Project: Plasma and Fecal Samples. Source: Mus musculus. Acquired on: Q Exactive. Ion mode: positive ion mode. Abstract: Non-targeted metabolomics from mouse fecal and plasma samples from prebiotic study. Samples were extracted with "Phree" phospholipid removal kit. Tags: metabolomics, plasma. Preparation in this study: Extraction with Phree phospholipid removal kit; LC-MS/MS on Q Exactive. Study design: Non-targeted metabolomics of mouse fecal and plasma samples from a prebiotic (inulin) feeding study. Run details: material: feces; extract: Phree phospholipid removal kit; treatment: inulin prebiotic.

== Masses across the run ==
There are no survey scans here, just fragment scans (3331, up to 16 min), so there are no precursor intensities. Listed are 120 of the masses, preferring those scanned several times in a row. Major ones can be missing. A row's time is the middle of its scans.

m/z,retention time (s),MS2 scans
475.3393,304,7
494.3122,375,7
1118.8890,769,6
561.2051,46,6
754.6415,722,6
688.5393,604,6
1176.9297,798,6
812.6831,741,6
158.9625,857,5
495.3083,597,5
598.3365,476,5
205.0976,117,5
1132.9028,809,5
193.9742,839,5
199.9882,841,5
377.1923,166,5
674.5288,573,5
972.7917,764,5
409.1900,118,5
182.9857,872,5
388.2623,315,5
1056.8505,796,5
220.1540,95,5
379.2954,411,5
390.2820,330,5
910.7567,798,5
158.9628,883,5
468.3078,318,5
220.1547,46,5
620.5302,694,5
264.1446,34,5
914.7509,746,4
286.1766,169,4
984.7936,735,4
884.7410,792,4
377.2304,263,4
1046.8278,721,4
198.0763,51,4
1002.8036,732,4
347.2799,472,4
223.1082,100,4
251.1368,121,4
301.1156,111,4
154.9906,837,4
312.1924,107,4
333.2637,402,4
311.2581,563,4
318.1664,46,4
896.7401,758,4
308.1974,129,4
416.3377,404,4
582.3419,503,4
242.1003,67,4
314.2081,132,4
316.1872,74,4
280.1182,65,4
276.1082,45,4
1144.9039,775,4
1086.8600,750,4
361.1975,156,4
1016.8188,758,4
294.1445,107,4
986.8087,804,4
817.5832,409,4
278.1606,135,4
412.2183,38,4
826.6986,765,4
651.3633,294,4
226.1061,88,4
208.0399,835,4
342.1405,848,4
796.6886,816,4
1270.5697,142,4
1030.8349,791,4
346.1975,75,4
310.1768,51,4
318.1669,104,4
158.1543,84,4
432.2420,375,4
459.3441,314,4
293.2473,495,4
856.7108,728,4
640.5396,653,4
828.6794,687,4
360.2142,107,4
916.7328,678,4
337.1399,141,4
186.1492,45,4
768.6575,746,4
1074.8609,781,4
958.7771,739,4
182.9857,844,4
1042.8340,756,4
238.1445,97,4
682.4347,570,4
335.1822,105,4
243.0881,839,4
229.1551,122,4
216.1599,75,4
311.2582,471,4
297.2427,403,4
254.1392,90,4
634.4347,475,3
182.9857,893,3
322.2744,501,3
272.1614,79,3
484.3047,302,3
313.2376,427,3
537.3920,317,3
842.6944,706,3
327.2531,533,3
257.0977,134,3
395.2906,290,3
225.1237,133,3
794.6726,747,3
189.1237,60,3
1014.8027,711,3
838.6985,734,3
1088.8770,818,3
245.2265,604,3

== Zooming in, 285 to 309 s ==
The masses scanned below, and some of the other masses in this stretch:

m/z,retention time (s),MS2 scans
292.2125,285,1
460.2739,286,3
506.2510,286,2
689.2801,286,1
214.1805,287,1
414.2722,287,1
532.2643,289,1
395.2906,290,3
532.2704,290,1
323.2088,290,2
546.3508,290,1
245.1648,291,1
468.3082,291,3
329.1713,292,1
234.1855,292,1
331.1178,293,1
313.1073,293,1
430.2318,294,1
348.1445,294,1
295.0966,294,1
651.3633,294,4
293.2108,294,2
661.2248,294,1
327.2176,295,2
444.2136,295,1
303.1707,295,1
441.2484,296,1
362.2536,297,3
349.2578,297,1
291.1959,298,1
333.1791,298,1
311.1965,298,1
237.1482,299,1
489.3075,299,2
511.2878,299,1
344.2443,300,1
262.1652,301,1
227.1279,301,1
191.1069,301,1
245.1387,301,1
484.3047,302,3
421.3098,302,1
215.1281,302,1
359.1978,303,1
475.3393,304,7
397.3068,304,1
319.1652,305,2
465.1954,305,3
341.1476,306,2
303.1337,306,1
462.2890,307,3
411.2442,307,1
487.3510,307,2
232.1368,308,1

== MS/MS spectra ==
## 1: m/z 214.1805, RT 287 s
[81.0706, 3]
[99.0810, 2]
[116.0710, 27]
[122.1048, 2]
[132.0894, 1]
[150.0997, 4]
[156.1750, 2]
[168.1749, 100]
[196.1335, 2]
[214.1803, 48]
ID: Likely formula C12H23NO2 ([M+H]+, ion C12H24NO2+). (p = 0.99). Likely class: Carboxylic acids and derivatives.
Peaks: 116.0710: C5H10NO2+; 168.1749: C11H22N+; 214.1803: C12H24NO2+ precursor
Chance of each structure for C12H23NO2 [M+H]+: 1-(3-methylbutylamino)cyclohexane-1-carboxylic acid, CC(C)CCNC1(C(=O)O)CCCCC1 (0.09); 1-heptan-2-ylpyrrolidine-2-carboxylic acid, CCCCCC(C)N1CCCC1C(=O)O (0.05); CCC=CCCCNC(C(=O)O)C(C)C (0.05); other (0.81)

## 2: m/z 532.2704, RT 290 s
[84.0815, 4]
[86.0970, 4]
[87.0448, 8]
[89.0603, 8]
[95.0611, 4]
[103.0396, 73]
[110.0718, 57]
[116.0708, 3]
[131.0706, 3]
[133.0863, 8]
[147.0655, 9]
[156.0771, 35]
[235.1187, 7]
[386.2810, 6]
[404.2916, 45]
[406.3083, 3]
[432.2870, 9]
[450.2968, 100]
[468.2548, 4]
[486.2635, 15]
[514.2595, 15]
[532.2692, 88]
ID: Precursor loses H2O to 514.2595, CH2O2 to 486.2635. Small ions: 156.0771 C6H10N3O2+, 133.0863 C6H13O3+, 103.0396 C4H7O3+, 89.0603 C4H9O2+, 87.0448 C4H7O2+. Tentative formulas, best first: C24H42N3O8S+, score 0.17. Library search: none.

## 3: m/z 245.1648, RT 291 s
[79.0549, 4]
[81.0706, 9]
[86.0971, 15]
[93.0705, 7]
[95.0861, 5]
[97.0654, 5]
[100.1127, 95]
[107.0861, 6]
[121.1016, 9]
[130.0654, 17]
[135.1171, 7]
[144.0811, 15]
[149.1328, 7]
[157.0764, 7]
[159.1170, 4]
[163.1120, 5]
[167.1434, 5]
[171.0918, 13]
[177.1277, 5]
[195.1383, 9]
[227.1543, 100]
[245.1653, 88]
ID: Composition C15H21N2O+; not identified further. (p = 0.92).
Peaks: 79.0549: C6H7+; 81.0706: C6H9+; 86.0971: C5H12N+; 93.0705: C7H9+; 95.0861: C7H11+; 97.0654: C6H9O+; 100.1127: C6H14N+; 107.0861: C8H11+; 121.1016: C9H13+; 130.0654: C9H8N+; 135.1171: C10H15+; 144.0811: C10H10N+; 149.1328: C11H17+; 157.0764: C10H9N2+; 159.1170: C12H15+; 163.1120: C11H15O+; 167.1434: C11H19O+; 171.0918: C11H11N2+; 177.1277: C12H17O+; 227.1543: C15H19N2+; 245.1653: C15H21N2O+ precursor

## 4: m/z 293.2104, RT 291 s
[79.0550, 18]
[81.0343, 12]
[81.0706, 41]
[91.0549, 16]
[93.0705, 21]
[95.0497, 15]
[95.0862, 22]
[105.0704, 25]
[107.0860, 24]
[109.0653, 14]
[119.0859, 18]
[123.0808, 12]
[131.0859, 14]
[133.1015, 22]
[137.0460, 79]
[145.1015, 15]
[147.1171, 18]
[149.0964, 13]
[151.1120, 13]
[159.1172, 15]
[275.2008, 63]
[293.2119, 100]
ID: Composition C18H29O3+; not identified further. (p = 1.00). Likely class: Fatty Acyls.
Peaks: 79.0550: C6H7+; 81.0343: C5H5O+; 81.0706: C6H9+; 91.0549: C7H7+; 93.0705: C7H9+; 95.0497: C6H7O+; 95.0862: C7H11+; 105.0704: C8H9+; 107.0860: C8H11+; 109.0653: C7H9O+; 119.0859: C9H11+; 123.0808: C8H11O+; 131.0859: C10H11+; 133.1015: C10H13+; 145.1015: C11H13+; 147.1171: C11H15+; 149.0964: C10H13O+; 151.1120: C10H15O+; 159.1172: C12H15+; 275.2008: C18H27O2+; 293.2119: C18H29O3+ precursor

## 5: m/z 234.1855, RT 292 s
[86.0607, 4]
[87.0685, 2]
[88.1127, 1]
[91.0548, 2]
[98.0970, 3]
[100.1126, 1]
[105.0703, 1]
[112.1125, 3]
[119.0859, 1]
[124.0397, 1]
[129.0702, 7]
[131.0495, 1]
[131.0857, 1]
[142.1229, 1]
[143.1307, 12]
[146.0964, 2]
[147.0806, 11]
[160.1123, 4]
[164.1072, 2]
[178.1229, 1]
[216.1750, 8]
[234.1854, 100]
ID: Likely formula C15H23NO ([M+H]+, ion C15H24NO+). (p = 0.96). Likely class: Benzene and substituted derivatives.
Peaks: 86.0607: C4H8NO+; 88.1127: C5H14N+; 91.0548: C7H7+; 98.0970: C6H12N+; 100.1126: C6H14N+; 105.0703: C8H9+; 112.1125: C7H14N+; 119.0859: C9H11+; 131.0857: C10H11+; 142.1229: C8H16NO+; 146.0964: C10H12N+; 147.0806: C10H11O+; 160.1123: C11H14N+; 164.1072: C10H14NO+; 178.1229: C11H16NO+; 216.1750: C15H22N+; 234.1854: C15H24NO+ precursor

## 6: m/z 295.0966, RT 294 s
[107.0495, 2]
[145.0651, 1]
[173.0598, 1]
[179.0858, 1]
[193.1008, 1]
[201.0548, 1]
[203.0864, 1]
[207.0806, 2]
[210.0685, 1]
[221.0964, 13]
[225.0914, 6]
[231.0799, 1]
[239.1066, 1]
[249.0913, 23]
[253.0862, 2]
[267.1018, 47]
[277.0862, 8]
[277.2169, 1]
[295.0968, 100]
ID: Composition C18H15O4+; not identified further. (p = 1.00).
Peaks: 207.0806: C15H11O+; 221.0964: C16H13O+; 225.0914: C15H13O2+; 249.0913: C17H13O2+; 267.1018: C17H15O3+; 277.0862: C18H13O3+; 295.0968: C18H15O4+ precursor

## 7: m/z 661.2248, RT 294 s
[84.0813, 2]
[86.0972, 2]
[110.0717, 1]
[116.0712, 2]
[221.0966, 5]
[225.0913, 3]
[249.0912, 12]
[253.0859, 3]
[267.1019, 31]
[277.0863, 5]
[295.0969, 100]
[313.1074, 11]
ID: Best ion formula, uncertain: C36H37O12+. (p = 0.66).
Peaks: 221.0966: C16H13O+; 249.0912: C17H13O2+; 267.1019: C17H15O3+; 277.0863: C18H13O3+; 295.0969: C18H15O4+; 313.1074: C18H17O5+

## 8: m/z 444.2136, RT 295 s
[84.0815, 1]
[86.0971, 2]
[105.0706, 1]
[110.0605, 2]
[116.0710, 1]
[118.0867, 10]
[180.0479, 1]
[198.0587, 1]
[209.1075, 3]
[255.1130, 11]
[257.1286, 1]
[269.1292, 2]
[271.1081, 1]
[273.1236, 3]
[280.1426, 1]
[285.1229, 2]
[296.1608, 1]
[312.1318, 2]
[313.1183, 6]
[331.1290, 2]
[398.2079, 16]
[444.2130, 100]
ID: [M+H]+ of C23H29N3O6; a weak lead is CC(C)CC(NC(Cc1cncn1C(Cc1ccccc1)C1=COCO1)C(=O)O)C(=O)O or something close to it. (p = 0.51). Likely class: Carboxylic acids and derivatives.
Peaks: 84.0815: C5H10N+; 86.0971: C5H12N+; 105.0706: C8H9+; 110.0605: C6H8NO+; 116.0710: C5H10NO2+; 118.0867: C5H12NO2+; 209.1075: C14H13N2+; 255.1130: C15H15N2O2+; 257.1286: C15H17N2O2+; 269.1292: C16H17N2O2+; 271.1081: C15H15N2O3+; 273.1236: C15H17N2O3+; 285.1229: C16H17N2O3+; 296.1608: C14H22N3O4+; 312.1318: C14H20N2O6+•; 313.1183: C17H17N2O4+; 331.1290: C17H19N2O5+; 398.2079: C22H28N3O4+; 444.2130: C23H30N3O6+ precursor

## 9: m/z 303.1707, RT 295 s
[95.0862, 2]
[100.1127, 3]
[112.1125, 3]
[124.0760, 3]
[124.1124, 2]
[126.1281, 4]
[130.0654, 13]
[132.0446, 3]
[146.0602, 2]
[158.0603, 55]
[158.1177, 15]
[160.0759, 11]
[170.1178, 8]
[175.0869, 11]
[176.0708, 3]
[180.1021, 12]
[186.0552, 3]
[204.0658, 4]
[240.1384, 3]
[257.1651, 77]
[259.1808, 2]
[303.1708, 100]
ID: Likely formula C17H22N2O3 ([M+H]+, ion C17H23N2O3+). (p = 0.97).
Peaks: 100.1127: C6H14N+; 126.1281: C8H16N+; 130.0654: C9H8N+; 132.0446: C8H6NO+; 158.0603: C10H8NO+; 158.1177: C8H16NO2+; 160.0759: C10H10NO+; 170.1178: C9H16NO2+; 175.0869: C10H11N2O+; 180.1021: C10H14NO2+; 186.0552: C11H8NO2+; 204.0658: C11H10NO3+; 240.1384: C16H18NO+; 257.1651: C16H21N2O+; 303.1708: C17H23N2O3+ precursor

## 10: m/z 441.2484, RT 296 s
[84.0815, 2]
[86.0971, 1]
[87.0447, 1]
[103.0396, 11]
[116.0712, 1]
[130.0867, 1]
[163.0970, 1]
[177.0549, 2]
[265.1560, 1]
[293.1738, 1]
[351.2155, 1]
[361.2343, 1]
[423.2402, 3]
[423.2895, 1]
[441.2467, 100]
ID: Small ions: 130.0867 C6H12NO2+, 116.0712 C5H10NO2+, 103.0396 C4H7O3+, 87.0447 C4H7O2+, 86.0971 C5H12N+, 84.0815 C5H10N+. Often a marker: 84.0815 (lysine or pipecolate immonium); isomers are possible. Formula: undetermined. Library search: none.

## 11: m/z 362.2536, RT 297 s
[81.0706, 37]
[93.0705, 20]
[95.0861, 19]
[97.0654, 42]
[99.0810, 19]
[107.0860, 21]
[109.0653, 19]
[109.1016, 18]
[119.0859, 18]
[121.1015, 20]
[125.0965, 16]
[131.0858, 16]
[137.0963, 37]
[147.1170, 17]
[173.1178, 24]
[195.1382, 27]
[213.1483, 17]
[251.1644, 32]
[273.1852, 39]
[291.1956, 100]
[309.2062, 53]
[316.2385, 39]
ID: Tentative formulas, best first: C18H36NO6+, score 0.81. If C18H36NO6+: peaks explained: 309.2062 C18H29O4+, 291.1956 C18H27O3+, 273.1852 C18H25O2+, 251.1644 C15H23O3+, 213.1483 C12H21O3+, 195.1382 C12H19O2+, 173.1178 C9H17O3+, 147.1170 C11H15+, 137.0963 C9H13O+, 131.0858 C10H11+, 125.0965 C8H13O+, 121.1015 C9H13+, 119.0859 C9H11+, 109.1016 C8H13+, 109.0653 C7H9O+, 107.0860 C8H11+, 99.0810 C6H11O+, 97.0654 C6H9O+, 95.0861 C7H11+, 93.0705 C7H9+, 81.0706 C6H9+. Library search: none.

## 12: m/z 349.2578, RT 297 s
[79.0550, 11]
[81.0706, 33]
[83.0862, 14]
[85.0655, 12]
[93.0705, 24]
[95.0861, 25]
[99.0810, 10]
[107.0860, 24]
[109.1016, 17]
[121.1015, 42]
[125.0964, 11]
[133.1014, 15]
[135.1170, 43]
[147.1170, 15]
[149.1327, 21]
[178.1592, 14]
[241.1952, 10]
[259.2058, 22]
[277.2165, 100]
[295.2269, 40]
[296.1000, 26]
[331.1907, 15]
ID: Precursor loses 3 H2O to 295.2269. Small ions: 149.1327 C11H17+, 147.1170 C11H15+, 135.1170 C10H15+, 133.1014 C10H13+, 125.0964 C8H13O+, 121.1015 C9H13+, 109.1016 C8H13+, 107.0860 C8H11+, 99.0810 C6H11O+, 95.0861 C7H11+, 93.0705 C7H9+, 85.0655 C5H9O+, 83.0862 C6H11+, 81.0706 C6H9+, 79.0550 C6H7+. Tentative formulas, best first: C18H37O6+, score 0.47. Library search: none. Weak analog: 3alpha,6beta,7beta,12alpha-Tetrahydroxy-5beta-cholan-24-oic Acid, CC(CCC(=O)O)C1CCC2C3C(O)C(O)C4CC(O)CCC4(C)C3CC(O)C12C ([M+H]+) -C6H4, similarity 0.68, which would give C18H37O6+.

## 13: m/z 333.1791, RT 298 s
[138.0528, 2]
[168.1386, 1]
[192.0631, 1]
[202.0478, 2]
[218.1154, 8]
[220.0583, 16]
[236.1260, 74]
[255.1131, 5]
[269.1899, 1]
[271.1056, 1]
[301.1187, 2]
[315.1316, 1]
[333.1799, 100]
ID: Likely formula C16H26N2O4 ([M+Na]+, ion C16H26N2NaO4+). (p = 0.99). Likely class: Carboxylic acids and derivatives.
Peaks: 218.1154: C11H17NNaO2+; 220.0583: C9H11NNaO4+; 236.1260: C11H19NNaO3+; 333.1799: C16H26N2NaO4+ precursor
Chance of each structure for C16H26N2O4 [M+Na]+: O=C(CCC(=O)N1CCCC1C(=O)O)NC1CCCCCC1 (0.17); other (0.83)

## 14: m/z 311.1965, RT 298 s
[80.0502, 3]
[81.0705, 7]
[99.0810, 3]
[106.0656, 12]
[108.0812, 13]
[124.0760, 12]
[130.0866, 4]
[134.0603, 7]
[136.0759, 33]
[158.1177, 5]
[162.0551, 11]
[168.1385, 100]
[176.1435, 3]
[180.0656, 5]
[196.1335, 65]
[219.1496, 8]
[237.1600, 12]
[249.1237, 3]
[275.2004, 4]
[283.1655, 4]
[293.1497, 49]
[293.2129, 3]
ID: Elutes with scan 13, and together they fit one molecule, C16H26N2O4, as [M+Na]+ there and [M+H]+ here. So this ion is probably C16H27N2O4+.
Peaks: 81.0705: C6H9+; 106.0656: C7H8N+; 108.0812: C7H10N+; 124.0760: C7H10NO+; 134.0603: C8H8NO+; 136.0759: C8H10NO+; 158.1177: C8H16NO2+; 162.0551: C9H8NO2+; 168.1385: C10H18NO+; 180.0656: C9H10NO3+; 196.1335: C11H18NO2+; 219.1496: C13H19N2O+; 237.1600: C13H21N2O2+; 283.1655: C14H23N2O4+

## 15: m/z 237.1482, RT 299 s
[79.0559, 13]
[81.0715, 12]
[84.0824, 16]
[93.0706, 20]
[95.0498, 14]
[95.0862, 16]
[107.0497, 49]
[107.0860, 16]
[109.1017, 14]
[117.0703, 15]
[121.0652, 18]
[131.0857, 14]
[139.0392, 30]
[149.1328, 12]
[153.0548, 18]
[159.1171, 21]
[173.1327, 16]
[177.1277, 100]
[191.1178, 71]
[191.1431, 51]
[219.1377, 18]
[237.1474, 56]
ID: Precursor loses H2O to 219.1377, CH2O2 to 191.1431, C2H4O2 to 177.1277, CH2O2 + H2O to 173.1327. Small ions: 173.1327 C13H17+, 159.1171 C12H15+, 149.1328 C11H17+, 131.0857 C10H11+, 121.0652 C8H9O+, 117.0703 C9H9+, 109.1017 C8H13+, 107.0860 C8H11+, 107.0497 C7H7O+, 95.0862 C7H11+, 95.0498 C6H7O+, 93.0706 C7H9+. Formula: undetermined. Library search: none.

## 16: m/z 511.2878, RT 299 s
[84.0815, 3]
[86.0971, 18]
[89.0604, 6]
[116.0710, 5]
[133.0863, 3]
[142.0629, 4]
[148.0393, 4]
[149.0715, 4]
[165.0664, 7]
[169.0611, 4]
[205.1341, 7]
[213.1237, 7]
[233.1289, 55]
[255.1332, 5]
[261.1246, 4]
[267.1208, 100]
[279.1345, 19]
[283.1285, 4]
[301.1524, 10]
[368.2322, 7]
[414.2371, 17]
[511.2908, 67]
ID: Likely formula C26H40N4O5 ([M+Na]+, ion C26H40N4NaO5+). (p = 0.93). Likely class: Polypeptides.
Peaks: 86.0971: C5H12N+; 116.0710: C5H10NO2+; 148.0393: C8H6NO2+; 165.0664: C8H9N2O2+; 169.0611: C7H9N2O3+; 205.1341: C12H17N2O+; 213.1237: C10H17N2O3+; 233.1289: C13H17N2O2+; 267.1208: C12H20NaO5+; 279.1345: C14H19N2O4+; 414.2371: C21H33N3NaO4+; 511.2908: C26H40N4NaO5+ precursor

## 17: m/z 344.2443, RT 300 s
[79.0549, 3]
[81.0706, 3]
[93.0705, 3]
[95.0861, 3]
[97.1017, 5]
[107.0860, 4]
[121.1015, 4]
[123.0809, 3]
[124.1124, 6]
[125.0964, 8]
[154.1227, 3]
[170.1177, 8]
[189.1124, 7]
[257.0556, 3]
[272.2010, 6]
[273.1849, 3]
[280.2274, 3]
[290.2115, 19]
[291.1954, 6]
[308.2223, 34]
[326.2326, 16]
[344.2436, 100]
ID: Composition C18H34NO5+; not identified further. (p = 0.99).
Peaks: 79.0549: C6H7+; 81.0706: C6H9+; 93.0705: C7H9+; 95.0861: C7H11+; 97.1017: C7H13+; 107.0860: C8H11+; 121.1015: C9H13+; 123.0809: C8H11O+; 124.1124: C8H14N+; 125.0964: C8H13O+; 154.1227: C9H16NO+; 170.1177: C9H16NO2+; 189.1124: C9H17O4+; 272.2010: C18H26NO+; 273.1849: C18H25O2+; 280.2274: C17H30NO2+; 290.2115: C18H28NO2+; 291.1954: C18H27O3+; 308.2223: C18H30NO3+; 326.2326: C18H32NO4+; 344.2436: C18H34NO5+ precursor

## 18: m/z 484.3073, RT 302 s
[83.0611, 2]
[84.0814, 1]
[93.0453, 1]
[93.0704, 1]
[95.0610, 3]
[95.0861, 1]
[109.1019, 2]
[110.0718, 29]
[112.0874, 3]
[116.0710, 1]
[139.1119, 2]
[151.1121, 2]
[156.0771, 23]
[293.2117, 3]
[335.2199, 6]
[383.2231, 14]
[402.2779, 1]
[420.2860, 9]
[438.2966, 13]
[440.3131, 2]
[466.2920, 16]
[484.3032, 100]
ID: Small ions: 156.0771 C6H10N3O2+, 151.1121 C10H15O+, 109.1019 C8H13+, 95.0610 C5H7N2+, 83.0611 C4H7N2+. Formula: undetermined. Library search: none.

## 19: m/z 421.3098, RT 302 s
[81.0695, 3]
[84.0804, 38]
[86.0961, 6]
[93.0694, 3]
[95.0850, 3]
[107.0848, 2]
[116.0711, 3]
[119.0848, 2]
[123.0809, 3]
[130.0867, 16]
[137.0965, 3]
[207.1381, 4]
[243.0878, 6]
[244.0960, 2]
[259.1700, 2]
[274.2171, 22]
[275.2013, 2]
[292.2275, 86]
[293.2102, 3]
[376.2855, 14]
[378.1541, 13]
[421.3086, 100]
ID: Best ion formula, uncertain: C24H41N2O4+. (p = 0.73).
Peaks: 84.0804: C5H10N+; 86.0961: C5H12N+; 130.0867: C6H12NO2+; 207.1381: C13H19O2+; 274.2171: C18H28NO+; 292.2275: C18H30NO2+; 376.2855: C23H38NO3+; 421.3086: C24H41N2O4+ precursor

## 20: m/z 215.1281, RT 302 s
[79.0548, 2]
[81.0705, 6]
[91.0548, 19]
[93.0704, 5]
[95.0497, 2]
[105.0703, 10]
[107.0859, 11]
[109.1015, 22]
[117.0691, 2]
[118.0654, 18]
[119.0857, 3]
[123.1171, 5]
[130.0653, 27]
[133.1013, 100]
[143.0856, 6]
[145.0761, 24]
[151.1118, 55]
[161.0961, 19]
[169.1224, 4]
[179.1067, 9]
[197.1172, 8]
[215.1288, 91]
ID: Composition C11H19O4+; not identified further. (p = 1.00).
Peaks: 81.0705: C6H9+; 91.0548: C7H7+; 93.0704: C7H9+; 105.0703: C8H9+; 107.0859: C8H11+; 109.1015: C8H13+; 123.1171: C9H15+; 133.1013: C10H13+; 143.0856: C11H11+; 151.1118: C10H15O+; 161.0961: C11H13O+; 179.1067: C11H15O2+; 197.1172: C11H17O3+; 215.1288: C11H19O4+ precursor

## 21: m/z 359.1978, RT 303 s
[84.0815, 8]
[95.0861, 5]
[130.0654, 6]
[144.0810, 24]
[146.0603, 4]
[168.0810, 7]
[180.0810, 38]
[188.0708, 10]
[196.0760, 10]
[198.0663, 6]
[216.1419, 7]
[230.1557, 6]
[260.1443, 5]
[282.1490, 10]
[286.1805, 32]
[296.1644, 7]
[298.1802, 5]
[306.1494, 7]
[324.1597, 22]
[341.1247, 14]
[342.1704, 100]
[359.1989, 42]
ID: Likely formula C20H26N2O4 ([M+H]+, ion C20H27N2O4+). (p = 0.71).
Peaks: 84.0815: C5H10N+; 95.0861: C7H11+; 130.0654: C9H8N+; 144.0810: C10H10N+; 146.0603: C9H8NO+; 168.0810: C12H10N+; 180.0810: C13H10N+; 188.0708: C11H10NO2+; 196.0760: C13H10NO+; 230.1557: C15H20NO+; 260.1443: C19H18N+; 282.1490: C18H20NO2+; 286.1805: C18H24NO2+; 296.1644: C19H22NO2+; 298.1802: C19H24NO2+; 306.1494: C20H20NO2+; 324.1597: C20H22NO3+; 342.1704: C20H24NO4+; 359.1989: C20H27N2O4+ precursor

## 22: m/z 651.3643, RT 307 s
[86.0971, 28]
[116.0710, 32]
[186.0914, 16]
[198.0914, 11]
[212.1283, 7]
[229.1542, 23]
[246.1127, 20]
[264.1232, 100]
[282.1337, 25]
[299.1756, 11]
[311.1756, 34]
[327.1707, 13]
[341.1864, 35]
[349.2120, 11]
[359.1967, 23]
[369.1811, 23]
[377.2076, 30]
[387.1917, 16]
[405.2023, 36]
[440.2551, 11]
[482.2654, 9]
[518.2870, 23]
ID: Likely formula C32H50N4O10 ([M+H]+, ion C32H51N4O10+). (p = 0.88). Likely class: Carboxylic acids and derivatives.
Peaks: 86.0971: C5H12N+; 116.0710: C5H10NO2+; 186.0914: C12H12NO+; 198.0914: C13H12NO+; 212.1283: C11H18NO3+; 229.1542: C11H21N2O3+; 246.1127: C14H16NO3+; 264.1232: C14H18NO4+; 282.1337: C14H20NO5+; 299.1756: C18H23N2O2+; 311.1756: C19H23N2O2+; 327.1707: C19H23N2O3+; 341.1864: C20H25N2O3+; 349.2120: C19H29N2O4+; 359.1967: C20H27N2O4+; 369.1811: C21H25N2O4+; 377.2076: C20H29N2O5+; 387.1917: C21H27N2O5+; 405.2023: C21H29N2O6+; 440.2551: C25H34N3O4+; 518.2870: C27H40N3O7+

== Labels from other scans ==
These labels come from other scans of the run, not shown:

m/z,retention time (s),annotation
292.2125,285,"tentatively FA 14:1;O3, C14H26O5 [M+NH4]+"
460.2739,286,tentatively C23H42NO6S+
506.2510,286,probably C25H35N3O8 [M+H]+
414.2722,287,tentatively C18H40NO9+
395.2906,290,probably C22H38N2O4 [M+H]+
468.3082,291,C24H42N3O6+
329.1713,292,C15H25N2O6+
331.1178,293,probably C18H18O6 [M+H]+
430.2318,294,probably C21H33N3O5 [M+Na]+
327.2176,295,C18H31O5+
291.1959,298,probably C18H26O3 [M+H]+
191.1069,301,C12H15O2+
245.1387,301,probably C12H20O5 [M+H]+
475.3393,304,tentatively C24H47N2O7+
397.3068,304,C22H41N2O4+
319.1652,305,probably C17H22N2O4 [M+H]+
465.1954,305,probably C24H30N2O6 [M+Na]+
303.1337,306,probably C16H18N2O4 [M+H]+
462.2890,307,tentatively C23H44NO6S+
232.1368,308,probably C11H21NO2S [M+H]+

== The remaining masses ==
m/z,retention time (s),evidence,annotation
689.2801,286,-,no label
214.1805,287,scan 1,probably C12H23NO2 [M+H]+
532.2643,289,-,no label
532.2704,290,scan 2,no label
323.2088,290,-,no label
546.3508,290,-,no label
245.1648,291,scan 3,C15H21N2O+
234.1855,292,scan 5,probably C15H23NO [M+H]+
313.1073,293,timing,probably [M+H-H2O]+ of the molecule that gives 331.1178 (C18H18O6)
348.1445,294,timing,probably [M+NH4]+ of the molecule that gives 331.1178 (C18H18O6)
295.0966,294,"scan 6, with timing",probably [M+H-2H2O]+ of the molecule that gives 331.1178 (C18H18O6)
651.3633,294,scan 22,probably C32H50N4O10 [M+H]+
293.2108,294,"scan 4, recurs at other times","C18H29O3+ (perhaps background, or a peak's tail)"
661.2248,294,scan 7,tentatively C36H37O12+
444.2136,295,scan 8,"tentatively CC(C)CC(NC(Cc1cncn1C(Cc1ccccc1)C1=COCO1)C(=O)O)C(=O)O or an isomer, C23H29N3O6 [M+H]+"
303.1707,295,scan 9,probably C17H22N2O3 [M+H]+
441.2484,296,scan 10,no label
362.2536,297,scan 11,no label
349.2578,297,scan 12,no label
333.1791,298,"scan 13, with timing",probably [M+Na]+ of the molecule that gives 311.1965 (C16H26N2O4)
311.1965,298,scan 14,probably C16H26N2O4 [M+H]+
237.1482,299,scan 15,no label
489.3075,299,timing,probably [M+H]+ of the molecule that gives 511.2878 (C26H40N4O5)
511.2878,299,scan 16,probably C26H40N4O5 [M+Na]+
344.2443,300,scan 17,C18H34NO5+
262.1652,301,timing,probably [M+NH4]+ of the molecule that gives 245.1387 (C12H20O5)
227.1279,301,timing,probably [M+H-H2O]+ of the molecule that gives 245.1387 (C12H20O5)
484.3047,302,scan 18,no label
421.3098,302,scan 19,tentatively C24H41N2O4+
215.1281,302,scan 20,C11H19O4+
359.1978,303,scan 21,probably C20H26N2O4 [M+H]+
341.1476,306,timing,probably [M+Na]+ of the molecule that gives 319.1652 (C17H22N2O4)
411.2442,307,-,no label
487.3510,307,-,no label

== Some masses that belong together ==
- At 293 s, 4 masses probably come from one molecule, C18H18O6: 331.1178 [M+H]+, 348.1445 [M+NH4]+, 313.1073 [M+H-H2O]+ and 295.0966 [M+H-2H2O]+.
- At 298 s, 2 masses probably come from one molecule, C16H26N2O4: 311.1965 [M+H]+ and 333.1791 [M+Na]+.
- At 299 s, 2 masses probably come from one molecule, C26H40N4O5: 511.2878 [M+Na]+ and 489.3075 [M+H]+.
- At 301 s, 3 masses probably come from one molecule, C12H20O5: 245.1387 [M+H]+, 262.1652 [M+NH4]+ and 227.1279 [M+H-H2O]+.
- At 305 s, 2 masses probably come from one molecule, C17H22N2O4: 319.1652 [M+H]+ and 341.1476 [M+Na]+.